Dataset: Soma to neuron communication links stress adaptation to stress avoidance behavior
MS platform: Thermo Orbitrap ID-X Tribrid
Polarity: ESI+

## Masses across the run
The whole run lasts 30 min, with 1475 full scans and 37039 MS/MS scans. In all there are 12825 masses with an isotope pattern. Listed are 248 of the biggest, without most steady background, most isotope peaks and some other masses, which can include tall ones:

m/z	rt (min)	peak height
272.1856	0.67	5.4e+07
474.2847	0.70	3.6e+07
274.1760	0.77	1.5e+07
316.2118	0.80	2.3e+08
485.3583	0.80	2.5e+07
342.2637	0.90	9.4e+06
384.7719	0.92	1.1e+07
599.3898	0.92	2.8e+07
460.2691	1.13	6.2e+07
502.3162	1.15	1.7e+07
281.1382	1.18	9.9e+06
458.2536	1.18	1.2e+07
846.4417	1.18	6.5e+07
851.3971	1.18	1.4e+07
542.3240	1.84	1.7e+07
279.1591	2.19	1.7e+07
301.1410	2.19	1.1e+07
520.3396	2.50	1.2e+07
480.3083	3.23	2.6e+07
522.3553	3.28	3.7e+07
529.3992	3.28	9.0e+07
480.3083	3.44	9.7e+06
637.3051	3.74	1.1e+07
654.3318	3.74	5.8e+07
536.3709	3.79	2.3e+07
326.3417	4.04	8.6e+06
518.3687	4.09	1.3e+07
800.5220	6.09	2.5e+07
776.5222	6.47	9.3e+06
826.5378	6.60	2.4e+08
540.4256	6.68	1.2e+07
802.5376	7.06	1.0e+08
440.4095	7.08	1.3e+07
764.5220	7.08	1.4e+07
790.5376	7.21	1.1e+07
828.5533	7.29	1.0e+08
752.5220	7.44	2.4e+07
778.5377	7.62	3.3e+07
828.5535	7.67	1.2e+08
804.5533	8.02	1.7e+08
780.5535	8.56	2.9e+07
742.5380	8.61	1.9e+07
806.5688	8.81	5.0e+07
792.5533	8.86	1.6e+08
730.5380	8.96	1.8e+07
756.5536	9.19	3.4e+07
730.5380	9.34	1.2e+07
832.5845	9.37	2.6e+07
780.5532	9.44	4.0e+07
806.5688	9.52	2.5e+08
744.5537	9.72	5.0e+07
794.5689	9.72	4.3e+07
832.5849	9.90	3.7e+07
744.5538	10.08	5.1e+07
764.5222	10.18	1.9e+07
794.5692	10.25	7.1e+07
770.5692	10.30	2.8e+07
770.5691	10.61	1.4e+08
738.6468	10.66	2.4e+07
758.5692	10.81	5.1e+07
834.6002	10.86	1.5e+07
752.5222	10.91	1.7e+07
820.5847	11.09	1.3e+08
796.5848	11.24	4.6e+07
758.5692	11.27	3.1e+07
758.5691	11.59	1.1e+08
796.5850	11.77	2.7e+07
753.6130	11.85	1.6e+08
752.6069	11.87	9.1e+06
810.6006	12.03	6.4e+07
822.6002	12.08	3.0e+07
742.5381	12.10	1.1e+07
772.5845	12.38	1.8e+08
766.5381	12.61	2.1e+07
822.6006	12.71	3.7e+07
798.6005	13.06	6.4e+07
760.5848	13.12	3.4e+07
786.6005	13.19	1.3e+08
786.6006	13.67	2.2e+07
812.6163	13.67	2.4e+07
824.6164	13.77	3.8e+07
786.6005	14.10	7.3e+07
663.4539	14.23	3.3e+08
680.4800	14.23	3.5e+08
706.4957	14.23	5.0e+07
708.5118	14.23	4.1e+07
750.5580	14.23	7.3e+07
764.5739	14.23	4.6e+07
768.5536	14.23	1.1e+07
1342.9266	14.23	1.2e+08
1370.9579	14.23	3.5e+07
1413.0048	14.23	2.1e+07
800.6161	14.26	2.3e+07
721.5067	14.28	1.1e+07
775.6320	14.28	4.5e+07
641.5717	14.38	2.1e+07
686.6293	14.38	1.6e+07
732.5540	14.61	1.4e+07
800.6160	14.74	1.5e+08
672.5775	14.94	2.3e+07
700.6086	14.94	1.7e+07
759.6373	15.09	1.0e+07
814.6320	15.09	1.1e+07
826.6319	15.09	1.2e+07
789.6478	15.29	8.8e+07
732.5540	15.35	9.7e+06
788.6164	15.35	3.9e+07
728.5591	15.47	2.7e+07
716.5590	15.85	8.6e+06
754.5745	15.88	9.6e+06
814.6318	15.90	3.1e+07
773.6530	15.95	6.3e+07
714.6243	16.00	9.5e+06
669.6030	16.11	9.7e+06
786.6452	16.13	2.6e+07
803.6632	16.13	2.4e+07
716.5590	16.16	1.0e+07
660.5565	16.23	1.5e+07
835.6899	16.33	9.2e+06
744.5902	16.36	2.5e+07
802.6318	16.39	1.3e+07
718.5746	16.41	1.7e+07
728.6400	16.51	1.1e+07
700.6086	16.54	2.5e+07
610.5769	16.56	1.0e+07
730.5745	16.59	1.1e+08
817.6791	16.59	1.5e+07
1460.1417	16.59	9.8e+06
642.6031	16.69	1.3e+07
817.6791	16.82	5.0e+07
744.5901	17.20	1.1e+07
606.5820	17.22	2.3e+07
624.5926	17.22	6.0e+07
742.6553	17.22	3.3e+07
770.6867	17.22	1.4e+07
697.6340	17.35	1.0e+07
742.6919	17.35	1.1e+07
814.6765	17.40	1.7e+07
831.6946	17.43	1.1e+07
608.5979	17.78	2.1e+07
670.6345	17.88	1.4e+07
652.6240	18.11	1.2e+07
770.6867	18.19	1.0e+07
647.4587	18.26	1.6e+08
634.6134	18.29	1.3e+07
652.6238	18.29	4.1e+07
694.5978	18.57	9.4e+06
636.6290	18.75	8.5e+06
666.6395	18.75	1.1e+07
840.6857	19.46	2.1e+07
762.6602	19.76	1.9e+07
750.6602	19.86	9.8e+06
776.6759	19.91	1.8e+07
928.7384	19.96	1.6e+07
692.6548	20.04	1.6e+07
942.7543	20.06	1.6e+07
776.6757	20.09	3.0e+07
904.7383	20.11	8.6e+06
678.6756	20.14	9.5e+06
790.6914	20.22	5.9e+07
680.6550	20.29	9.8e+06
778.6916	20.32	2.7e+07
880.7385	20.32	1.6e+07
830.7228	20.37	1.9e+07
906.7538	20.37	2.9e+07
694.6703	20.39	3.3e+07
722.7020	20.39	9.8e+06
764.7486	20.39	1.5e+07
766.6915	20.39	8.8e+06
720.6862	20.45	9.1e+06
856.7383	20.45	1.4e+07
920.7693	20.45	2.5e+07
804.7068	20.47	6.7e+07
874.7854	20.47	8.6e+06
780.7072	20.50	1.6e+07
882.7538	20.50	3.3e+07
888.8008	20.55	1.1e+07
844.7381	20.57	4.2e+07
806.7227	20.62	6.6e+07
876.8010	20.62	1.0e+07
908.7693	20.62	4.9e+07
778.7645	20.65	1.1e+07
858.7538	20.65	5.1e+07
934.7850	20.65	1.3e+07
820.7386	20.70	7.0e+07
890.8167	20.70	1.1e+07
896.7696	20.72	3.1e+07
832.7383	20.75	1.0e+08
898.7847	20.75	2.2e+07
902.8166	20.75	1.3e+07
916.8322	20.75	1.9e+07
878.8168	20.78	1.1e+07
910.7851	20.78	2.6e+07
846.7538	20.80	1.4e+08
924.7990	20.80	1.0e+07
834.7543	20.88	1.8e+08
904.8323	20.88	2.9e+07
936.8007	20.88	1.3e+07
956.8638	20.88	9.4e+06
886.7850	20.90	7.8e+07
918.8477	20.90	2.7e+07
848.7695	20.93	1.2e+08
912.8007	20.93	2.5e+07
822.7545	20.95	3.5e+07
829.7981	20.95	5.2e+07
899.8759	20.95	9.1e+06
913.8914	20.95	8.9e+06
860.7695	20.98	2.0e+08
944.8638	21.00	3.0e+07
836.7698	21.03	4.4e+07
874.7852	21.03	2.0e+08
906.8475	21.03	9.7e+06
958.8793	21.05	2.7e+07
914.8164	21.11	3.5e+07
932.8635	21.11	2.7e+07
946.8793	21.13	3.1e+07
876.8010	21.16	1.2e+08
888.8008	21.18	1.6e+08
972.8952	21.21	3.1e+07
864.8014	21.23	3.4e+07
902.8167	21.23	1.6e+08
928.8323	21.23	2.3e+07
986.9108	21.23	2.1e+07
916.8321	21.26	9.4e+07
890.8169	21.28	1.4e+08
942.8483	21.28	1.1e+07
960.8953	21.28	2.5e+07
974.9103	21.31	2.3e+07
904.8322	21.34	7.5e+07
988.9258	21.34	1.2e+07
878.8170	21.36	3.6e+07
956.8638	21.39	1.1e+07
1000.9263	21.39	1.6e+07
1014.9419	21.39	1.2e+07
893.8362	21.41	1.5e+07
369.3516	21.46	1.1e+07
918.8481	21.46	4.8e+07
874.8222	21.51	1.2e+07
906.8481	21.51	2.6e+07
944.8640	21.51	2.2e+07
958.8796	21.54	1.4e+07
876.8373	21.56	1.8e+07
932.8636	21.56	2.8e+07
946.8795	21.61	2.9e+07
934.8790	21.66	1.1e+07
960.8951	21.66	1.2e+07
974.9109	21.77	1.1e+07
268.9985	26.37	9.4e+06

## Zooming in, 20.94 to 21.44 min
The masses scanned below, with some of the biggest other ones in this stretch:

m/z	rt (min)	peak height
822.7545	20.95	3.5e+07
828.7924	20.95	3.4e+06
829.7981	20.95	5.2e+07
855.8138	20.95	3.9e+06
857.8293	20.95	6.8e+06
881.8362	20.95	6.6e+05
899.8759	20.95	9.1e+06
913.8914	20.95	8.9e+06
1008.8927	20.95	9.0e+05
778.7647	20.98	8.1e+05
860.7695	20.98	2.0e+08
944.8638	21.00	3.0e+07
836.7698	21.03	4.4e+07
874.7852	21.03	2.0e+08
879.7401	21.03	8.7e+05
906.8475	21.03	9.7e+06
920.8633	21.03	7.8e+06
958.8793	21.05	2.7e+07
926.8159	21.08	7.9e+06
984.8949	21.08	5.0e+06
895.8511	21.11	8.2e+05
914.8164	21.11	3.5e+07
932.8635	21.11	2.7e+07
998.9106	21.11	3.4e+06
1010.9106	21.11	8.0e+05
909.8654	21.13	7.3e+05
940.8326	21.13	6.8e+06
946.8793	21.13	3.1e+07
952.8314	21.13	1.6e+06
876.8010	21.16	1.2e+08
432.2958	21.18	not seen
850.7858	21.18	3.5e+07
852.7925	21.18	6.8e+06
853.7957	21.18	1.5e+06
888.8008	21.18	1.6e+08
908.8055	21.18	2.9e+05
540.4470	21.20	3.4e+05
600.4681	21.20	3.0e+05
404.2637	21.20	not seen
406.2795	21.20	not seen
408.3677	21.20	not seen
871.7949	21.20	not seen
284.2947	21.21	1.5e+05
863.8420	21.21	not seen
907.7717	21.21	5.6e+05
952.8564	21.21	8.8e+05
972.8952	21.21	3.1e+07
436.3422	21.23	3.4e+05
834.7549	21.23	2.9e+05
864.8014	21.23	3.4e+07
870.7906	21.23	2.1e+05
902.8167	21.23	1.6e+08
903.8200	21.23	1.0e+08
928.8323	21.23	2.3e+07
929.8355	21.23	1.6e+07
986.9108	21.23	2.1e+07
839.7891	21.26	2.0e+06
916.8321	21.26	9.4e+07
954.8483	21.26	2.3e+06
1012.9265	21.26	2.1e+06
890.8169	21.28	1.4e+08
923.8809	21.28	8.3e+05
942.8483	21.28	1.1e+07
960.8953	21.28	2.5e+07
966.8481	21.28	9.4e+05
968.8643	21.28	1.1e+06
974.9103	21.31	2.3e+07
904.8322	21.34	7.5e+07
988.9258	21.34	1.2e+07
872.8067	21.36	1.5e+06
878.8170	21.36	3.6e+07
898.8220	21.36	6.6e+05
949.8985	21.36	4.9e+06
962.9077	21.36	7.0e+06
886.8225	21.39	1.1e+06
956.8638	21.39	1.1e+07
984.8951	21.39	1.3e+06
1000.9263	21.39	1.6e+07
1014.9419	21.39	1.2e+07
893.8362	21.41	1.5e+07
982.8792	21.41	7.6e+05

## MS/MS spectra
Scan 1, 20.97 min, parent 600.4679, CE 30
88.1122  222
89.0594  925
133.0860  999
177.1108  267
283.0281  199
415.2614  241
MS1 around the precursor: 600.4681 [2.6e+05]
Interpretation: The ion is C30H66NO10+. Estimated probability 1.00. Class: Organooxygen compounds.
Peaks: 89.0594 C4H9O2+; 133.0860 C6H13O3+

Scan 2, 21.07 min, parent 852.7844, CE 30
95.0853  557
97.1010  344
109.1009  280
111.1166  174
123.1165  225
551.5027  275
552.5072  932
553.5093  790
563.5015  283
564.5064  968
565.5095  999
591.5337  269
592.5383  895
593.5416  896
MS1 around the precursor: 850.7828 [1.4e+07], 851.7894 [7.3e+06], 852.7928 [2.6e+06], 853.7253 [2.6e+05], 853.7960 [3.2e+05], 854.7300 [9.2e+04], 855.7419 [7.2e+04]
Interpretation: By mass alone: 123.1165 C9H15+, 111.1166 C8H15+, 109.1009 C8H13+, 97.1010 C7H13+, 95.0853 C7H11+.

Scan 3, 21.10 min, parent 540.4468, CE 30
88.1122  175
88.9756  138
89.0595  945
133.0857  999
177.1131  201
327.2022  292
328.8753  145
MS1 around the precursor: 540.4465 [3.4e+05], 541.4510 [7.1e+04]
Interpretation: [M+NH4]+ of C28H58O8; a weak lead is CCCCCCCCCCCCCCOCCOCCOCCOCCOCCOCCOCCO or something close to it. Estimated probability 0.59.

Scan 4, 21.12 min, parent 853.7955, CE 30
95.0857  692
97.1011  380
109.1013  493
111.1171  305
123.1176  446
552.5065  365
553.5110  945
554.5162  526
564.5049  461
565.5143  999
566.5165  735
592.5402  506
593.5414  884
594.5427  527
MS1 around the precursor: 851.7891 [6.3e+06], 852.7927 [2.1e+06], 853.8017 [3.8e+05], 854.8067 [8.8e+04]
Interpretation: Ion formula probably C52H105N2O6+. This ion alone may not settle the call.

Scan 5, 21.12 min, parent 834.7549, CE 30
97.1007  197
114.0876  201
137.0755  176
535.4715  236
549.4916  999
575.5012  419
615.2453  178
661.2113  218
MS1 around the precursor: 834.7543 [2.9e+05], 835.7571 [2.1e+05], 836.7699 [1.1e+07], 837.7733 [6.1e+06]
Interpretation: Ion formula probably C52H100NO6+.

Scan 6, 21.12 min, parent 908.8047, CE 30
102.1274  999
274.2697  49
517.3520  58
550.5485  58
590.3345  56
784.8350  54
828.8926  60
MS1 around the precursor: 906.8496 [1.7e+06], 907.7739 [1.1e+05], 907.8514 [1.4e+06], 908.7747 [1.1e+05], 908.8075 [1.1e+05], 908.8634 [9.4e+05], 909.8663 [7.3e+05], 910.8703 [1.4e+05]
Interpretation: Ion formula probably C59H106NO5+. This ion alone may not settle the call. Estimated probability 0.80. The spectrum may be mixed.
Peaks: 102.1274 C6H16N+

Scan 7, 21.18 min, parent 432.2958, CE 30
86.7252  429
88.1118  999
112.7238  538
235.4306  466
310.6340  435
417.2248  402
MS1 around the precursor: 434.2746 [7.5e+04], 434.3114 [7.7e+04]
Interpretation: Ion formula probably C22H42NO7+. This scan alone may not settle the call. Much of the strong signal is not assigned to this ion.

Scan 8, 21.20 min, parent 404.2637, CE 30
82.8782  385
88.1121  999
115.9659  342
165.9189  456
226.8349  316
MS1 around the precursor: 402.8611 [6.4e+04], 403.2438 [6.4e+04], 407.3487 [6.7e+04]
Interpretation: Ion formula probably C20H38NO7+. This scan alone may not settle the call. Much of the strong signal is not assigned to this ion.

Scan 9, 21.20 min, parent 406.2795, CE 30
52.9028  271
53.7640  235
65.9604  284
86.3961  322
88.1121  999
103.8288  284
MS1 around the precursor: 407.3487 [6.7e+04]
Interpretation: Ion formula probably C20H40NO7+. This scan alone may not settle the call. Much of the strong signal is not assigned to this ion.

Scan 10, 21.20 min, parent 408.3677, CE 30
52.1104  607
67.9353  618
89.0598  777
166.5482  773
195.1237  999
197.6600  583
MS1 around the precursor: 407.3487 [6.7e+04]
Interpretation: Ion formula probably C22H50NO5+. This scan alone may not settle the call. Much of the strong signal is not assigned to this ion.

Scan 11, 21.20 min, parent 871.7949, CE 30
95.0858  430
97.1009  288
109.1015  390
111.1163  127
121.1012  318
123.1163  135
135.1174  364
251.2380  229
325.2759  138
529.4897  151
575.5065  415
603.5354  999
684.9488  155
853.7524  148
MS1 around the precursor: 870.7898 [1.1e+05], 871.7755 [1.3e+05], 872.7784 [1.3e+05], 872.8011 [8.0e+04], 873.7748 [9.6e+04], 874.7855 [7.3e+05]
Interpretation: By mass alone: 123.1163 C9H15+, 121.1012 C9H13+, 111.1163 C8H15+, 97.1009 C7H13+, 95.0858 C7H11+.

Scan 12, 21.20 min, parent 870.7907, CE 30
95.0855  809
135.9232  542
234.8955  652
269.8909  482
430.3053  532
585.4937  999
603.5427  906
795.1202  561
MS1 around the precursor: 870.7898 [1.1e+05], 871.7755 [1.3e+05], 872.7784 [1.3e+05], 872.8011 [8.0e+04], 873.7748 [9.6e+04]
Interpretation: Ion formula probably C56H104NO5+. This ion alone may not settle the call.

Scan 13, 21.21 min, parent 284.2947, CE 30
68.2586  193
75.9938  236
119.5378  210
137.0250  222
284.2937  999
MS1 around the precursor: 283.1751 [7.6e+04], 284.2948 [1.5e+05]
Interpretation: The ion is C18H38NO+. This scan alone may not settle the call.

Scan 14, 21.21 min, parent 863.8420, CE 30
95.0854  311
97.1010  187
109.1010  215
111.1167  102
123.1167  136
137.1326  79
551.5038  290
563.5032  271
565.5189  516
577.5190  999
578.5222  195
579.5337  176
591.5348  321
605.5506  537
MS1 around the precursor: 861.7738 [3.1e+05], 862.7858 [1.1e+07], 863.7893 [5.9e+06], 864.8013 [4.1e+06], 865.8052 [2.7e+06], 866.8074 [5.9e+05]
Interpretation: By mass alone: 137.1326 C10H17+, 123.1167 C9H15+, 111.1167 C8H15+, 109.1010 C8H13+, 97.1010 C7H13+, 95.0854 C7H11+.

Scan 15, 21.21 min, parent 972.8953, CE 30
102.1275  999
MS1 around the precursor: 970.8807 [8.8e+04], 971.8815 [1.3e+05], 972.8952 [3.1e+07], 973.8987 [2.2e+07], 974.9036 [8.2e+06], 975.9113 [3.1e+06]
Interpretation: Ion formula probably C62H118NO6+. Estimated probability 0.72. Class: Glycerolipids.

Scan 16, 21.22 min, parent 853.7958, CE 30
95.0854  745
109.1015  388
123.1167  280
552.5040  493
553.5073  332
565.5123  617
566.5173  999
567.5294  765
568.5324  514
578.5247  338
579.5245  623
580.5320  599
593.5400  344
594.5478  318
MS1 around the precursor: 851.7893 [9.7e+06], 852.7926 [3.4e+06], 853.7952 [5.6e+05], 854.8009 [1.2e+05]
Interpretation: Ion formula probably C52H105N2O6+. This ion alone may not settle the call.

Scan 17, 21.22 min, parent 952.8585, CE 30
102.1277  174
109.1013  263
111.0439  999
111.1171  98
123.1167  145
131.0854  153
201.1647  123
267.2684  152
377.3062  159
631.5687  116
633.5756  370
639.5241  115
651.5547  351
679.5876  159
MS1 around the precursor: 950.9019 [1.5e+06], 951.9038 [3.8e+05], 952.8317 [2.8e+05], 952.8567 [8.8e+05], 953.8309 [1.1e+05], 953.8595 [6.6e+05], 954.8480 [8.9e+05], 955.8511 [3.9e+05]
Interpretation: By mass alone: 131.0854 C10H11+, 123.1167 C9H15+, 111.1171 C8H15+, 111.0439 C6H7O2+, 109.1013 C8H13+, 102.1277 C6H16N+.

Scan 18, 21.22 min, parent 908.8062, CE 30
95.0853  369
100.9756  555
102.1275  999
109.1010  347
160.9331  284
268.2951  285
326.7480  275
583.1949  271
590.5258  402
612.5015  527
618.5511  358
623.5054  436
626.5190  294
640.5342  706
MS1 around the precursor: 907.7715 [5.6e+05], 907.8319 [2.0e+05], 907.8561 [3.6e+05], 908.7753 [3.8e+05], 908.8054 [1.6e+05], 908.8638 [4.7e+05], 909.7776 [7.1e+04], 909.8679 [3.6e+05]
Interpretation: Ion formula probably C59H106NO5+. This ion alone may not settle the call. The spectrum may be mixed.

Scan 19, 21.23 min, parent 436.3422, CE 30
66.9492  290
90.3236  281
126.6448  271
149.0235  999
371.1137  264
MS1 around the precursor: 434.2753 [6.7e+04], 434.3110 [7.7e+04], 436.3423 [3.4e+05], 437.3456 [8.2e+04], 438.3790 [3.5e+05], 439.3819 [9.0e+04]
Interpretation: The ion is C26H46NO4+. Much of the strong signal is not assigned to this ion.

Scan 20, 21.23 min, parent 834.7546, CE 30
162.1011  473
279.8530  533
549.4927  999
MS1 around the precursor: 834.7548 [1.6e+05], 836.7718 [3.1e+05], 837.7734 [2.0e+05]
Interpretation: Ion formula probably C52H100NO6+. Much of the strong signal is not assigned to this ion.

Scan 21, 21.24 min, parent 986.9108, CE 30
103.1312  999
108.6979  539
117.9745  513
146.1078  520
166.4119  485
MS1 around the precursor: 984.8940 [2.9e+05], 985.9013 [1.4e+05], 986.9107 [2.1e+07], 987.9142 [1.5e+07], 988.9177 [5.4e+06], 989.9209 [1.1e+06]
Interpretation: Ion formula probably C63H120NO6+. Much of the strong signal is not assigned to this ion.

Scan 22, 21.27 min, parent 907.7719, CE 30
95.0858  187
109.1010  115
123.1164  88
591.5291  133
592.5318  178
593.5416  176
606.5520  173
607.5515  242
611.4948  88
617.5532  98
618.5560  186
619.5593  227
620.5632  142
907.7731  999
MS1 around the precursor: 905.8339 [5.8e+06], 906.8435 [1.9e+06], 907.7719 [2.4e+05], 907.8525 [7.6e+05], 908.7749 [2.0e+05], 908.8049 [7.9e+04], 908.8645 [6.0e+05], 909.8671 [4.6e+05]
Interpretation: The ion is C57H104NaO6+. This ion alone may not settle the call. The spectrum may be mixed.

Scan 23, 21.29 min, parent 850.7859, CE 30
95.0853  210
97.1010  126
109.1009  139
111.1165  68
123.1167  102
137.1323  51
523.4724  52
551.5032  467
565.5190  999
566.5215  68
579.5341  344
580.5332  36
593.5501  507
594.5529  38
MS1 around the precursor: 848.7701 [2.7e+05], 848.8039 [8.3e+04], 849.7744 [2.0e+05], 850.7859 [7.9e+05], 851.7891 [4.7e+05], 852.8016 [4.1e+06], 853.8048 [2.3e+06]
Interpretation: Ion C53H104NO6+, likely [M+NH4]+ of C53H100O6; structure open. Estimated probability 0.96. Class: Glycerolipids.
Peaks: 95.0853 C7H11+; 97.1010 C7H13+; 109.1009 C8H13+; 111.1165 C8H15+; 123.1167 C9H15+; 137.1323 C10H17+; 523.4724 C33H63O4+; 551.5032 C35H67O4+; 565.5190 C36H69O4+; 579.5341 C37H71O4+; 593.5501 C38H73O4+

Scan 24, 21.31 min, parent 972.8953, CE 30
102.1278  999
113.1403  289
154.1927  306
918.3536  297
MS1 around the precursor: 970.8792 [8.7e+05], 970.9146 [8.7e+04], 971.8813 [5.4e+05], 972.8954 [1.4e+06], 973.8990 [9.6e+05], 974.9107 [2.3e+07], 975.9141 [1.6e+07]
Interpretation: The ion is C62H118NO6+. Estimated probability 0.91. Class: Glycerolipids.

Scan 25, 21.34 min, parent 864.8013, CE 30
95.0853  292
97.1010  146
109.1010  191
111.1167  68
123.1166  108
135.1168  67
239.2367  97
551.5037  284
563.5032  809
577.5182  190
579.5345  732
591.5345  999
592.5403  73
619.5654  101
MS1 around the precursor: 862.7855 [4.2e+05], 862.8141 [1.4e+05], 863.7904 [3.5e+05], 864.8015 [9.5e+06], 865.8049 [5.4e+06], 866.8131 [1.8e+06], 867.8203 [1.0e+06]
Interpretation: [M+NH4]+ of TG 51:1, C54H102O6 (rule-based lipid annotation).
Peaks: 95.0853 C7H11+; 97.1010 C7H13+; 109.1010 C8H13+; 111.1167 C8H15+; 123.1166 C9H15+; 135.1168 C10H15+; 239.2367 C16H31O+; 551.5037 C35H67O4+; 563.5032 C36H67O4+; 577.5182 C37H69O4+; 579.5345 C37H71O4+; 591.5345 C38H71O4+; 619.5654 C40H75O4+

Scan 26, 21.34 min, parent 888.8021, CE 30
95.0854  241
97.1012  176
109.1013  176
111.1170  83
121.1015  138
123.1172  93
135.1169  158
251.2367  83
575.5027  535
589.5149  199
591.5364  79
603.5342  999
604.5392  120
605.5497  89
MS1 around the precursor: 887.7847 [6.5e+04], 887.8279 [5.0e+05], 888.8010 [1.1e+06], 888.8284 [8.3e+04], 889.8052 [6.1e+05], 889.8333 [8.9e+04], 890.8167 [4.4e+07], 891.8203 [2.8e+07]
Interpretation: Level 3: TG 53:3 | C56H102O6 | [M+NH4]+.
Peaks: 95.0854 C7H11+; 97.1012 C7H13+; 109.1013 C8H13+; 111.1170 C8H15+; 121.1015 C9H13+; 123.1172 C9H15+; 135.1169 C10H15+; 251.2367 C17H31O+; 575.5027 C37H67O4+; 603.5342 C39H71O4+; 605.5497 C39H73O4+

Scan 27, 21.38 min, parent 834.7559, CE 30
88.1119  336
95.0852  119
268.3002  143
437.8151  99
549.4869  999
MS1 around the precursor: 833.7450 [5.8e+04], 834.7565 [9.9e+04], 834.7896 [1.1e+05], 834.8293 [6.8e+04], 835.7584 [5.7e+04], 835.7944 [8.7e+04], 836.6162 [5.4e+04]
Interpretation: The ion is C52H100NO6+. Estimated probability 0.99. Class: Glycerolipids.
Peaks: 95.0852 C7H11+; 268.3002 C18H38N+; 549.4869 C35H65O4+

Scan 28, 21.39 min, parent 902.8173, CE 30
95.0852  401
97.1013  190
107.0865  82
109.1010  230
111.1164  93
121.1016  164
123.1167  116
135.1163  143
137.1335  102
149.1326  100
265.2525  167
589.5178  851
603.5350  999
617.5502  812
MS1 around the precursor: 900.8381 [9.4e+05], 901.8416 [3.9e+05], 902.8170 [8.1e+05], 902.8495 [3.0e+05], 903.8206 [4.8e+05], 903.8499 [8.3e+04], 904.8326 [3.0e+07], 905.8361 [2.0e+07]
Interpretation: Lipid: TG 54:3 (C57H104O6, [M+NH4]+). Sum composition; the individual chains are not resolved.
Peaks: 95.0852 C7H11+; 97.1013 C7H13+; 109.1010 C8H13+; 111.1164 C8H15+; 121.1016 C9H13+; 123.1167 C9H15+; 135.1163 C10H15+; 149.1326 C11H17+; 265.2525 C18H33O+; 589.5178 C38H69O4+; 603.5350 C39H71O4+; 617.5502 C40H73O4+

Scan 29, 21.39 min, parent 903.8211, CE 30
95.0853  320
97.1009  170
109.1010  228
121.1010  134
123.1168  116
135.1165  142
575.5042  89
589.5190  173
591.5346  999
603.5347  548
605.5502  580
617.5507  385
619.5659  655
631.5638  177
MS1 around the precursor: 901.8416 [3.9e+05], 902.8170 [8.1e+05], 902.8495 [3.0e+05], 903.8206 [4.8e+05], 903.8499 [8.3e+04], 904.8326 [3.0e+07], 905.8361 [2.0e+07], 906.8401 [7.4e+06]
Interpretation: Ion formula probably C57H108NO6+.

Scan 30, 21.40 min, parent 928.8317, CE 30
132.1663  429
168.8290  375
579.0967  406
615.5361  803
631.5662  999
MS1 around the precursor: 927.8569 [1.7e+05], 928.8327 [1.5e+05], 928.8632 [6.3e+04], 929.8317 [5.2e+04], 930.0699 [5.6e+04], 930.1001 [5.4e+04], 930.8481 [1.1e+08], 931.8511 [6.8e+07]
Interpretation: [M+NH4]+ of TG 56:4, C59H106O6 (rule-based lipid annotation).
Peaks: 631.5662 C41H75O4+

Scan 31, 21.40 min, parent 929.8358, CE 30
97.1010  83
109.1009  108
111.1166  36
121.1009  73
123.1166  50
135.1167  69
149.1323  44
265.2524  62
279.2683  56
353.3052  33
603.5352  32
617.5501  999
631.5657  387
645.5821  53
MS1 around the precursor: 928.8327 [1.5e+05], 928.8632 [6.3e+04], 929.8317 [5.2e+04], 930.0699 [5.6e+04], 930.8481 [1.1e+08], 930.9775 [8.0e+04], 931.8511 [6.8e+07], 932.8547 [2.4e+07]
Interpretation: Ion formula probably C59H110NO6+. The spectrum may be mixed.

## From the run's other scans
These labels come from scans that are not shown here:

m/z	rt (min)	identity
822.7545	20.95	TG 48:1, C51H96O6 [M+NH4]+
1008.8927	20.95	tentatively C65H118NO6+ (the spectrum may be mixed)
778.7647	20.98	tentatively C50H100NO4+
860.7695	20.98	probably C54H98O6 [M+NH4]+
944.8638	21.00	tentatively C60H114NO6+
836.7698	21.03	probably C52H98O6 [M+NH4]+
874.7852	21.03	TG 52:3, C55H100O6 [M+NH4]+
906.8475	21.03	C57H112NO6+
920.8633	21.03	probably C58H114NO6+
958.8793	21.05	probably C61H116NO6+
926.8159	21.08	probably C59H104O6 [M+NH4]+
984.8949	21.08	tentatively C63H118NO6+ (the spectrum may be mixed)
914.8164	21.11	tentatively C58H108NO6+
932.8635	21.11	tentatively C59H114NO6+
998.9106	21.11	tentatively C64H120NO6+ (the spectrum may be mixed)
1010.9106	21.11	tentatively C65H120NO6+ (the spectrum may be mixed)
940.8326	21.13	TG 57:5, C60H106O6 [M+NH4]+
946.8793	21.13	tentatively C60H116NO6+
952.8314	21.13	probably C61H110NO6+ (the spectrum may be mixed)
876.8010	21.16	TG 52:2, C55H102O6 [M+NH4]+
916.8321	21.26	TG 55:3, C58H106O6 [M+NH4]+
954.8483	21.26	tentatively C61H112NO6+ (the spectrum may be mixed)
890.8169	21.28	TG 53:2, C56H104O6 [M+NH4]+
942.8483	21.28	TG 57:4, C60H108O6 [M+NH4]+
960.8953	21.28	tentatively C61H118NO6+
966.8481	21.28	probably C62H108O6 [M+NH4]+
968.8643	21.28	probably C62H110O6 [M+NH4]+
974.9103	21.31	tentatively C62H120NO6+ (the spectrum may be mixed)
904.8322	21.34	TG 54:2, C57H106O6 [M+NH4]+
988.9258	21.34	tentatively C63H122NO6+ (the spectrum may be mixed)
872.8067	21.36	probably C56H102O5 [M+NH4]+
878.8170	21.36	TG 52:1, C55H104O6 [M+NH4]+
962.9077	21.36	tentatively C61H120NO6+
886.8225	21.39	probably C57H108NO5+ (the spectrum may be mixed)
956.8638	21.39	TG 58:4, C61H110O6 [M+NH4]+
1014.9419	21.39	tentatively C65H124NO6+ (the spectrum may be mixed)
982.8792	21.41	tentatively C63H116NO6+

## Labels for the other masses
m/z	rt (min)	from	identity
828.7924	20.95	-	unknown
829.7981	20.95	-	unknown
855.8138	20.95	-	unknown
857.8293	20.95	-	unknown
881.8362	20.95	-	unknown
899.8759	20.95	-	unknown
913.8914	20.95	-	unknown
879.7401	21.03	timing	probably [M+Na]+ of the molecule that gives 874.7852 (TG 52:3)
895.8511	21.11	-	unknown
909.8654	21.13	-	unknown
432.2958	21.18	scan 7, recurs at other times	tentatively C22H42NO7+ (the spectrum may be mixed) (not in the survey scan, so doubtful) (perhaps background, or a peak's tail)
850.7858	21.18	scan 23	probably C53H100O6 [M+NH4]+
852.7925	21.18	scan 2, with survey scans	probably an isotope peak of 850.7858
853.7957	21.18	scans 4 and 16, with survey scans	probably an isotope peak of 850.7858, and not the ion that its scan alone suggests
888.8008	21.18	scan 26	TG 53:3, C56H102O6 [M+NH4]+
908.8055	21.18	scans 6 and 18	tentatively C59H106NO5+ (the spectrum may be mixed)
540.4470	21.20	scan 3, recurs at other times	tentatively CCCCCCCCCCCCCCOCCOCCOCCOCCOCCOCCOCCO or an isomer, C28H58O8 [M+NH4]+, usually a lab contaminant (perhaps background, or a peak's tail)
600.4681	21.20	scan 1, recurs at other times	C30H66NO10+ (perhaps background, or a peak's tail)
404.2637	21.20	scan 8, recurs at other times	tentatively C20H38NO7+ (the spectrum may be mixed) (not in the survey scan, so doubtful) (perhaps background, or a peak's tail)
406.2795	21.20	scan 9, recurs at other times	tentatively C20H40NO7+ (the spectrum may be mixed) (not in the survey scan, so doubtful) (perhaps background, or a peak's tail)
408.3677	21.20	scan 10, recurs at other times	tentatively C22H50NO5+ (the spectrum may be mixed) (not in the survey scan, so doubtful) (perhaps background, or a peak's tail)
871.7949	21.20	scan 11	unknown
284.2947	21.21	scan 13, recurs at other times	probably C18H38NO+ (perhaps background, or a peak's tail)
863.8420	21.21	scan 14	unknown
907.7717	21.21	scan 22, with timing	probably [M+Na]+ of the molecule that gives 902.8167 (TG 54:3)
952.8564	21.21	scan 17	unknown
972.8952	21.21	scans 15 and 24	tentatively C62H118NO6+
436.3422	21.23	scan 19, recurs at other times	probably C26H46NO4+ (the spectrum may be mixed) (perhaps background, or a peak's tail)
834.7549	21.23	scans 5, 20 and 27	tentatively C52H100NO6+
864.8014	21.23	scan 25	TG 51:1, C54H102O6 [M+NH4]+
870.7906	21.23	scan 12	tentatively C56H104NO5+
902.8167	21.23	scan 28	TG 54:3, C57H104O6 [M+NH4]+
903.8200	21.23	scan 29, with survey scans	probably an isotope peak of 902.8167
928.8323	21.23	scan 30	TG 56:4, C59H106O6 [M+NH4]+
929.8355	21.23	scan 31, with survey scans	probably an isotope peak of 928.8323
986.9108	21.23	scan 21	tentatively C63H120NO6+ (the spectrum may be mixed)
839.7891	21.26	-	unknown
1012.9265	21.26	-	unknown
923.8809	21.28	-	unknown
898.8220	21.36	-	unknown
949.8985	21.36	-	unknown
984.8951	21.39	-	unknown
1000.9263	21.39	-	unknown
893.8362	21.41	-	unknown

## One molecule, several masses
- At 21.03 min, 2 masses probably come from one molecule, TG 52:3 (C55H100O6): 874.7852 [M+NH4]+ and 879.7401 [M+Na]+.
- At 21.23 min, 2 masses probably come from one molecule, TG 54:3 (C57H104O6): 902.8167 [M+NH4]+ and 907.7717 [M+Na]+.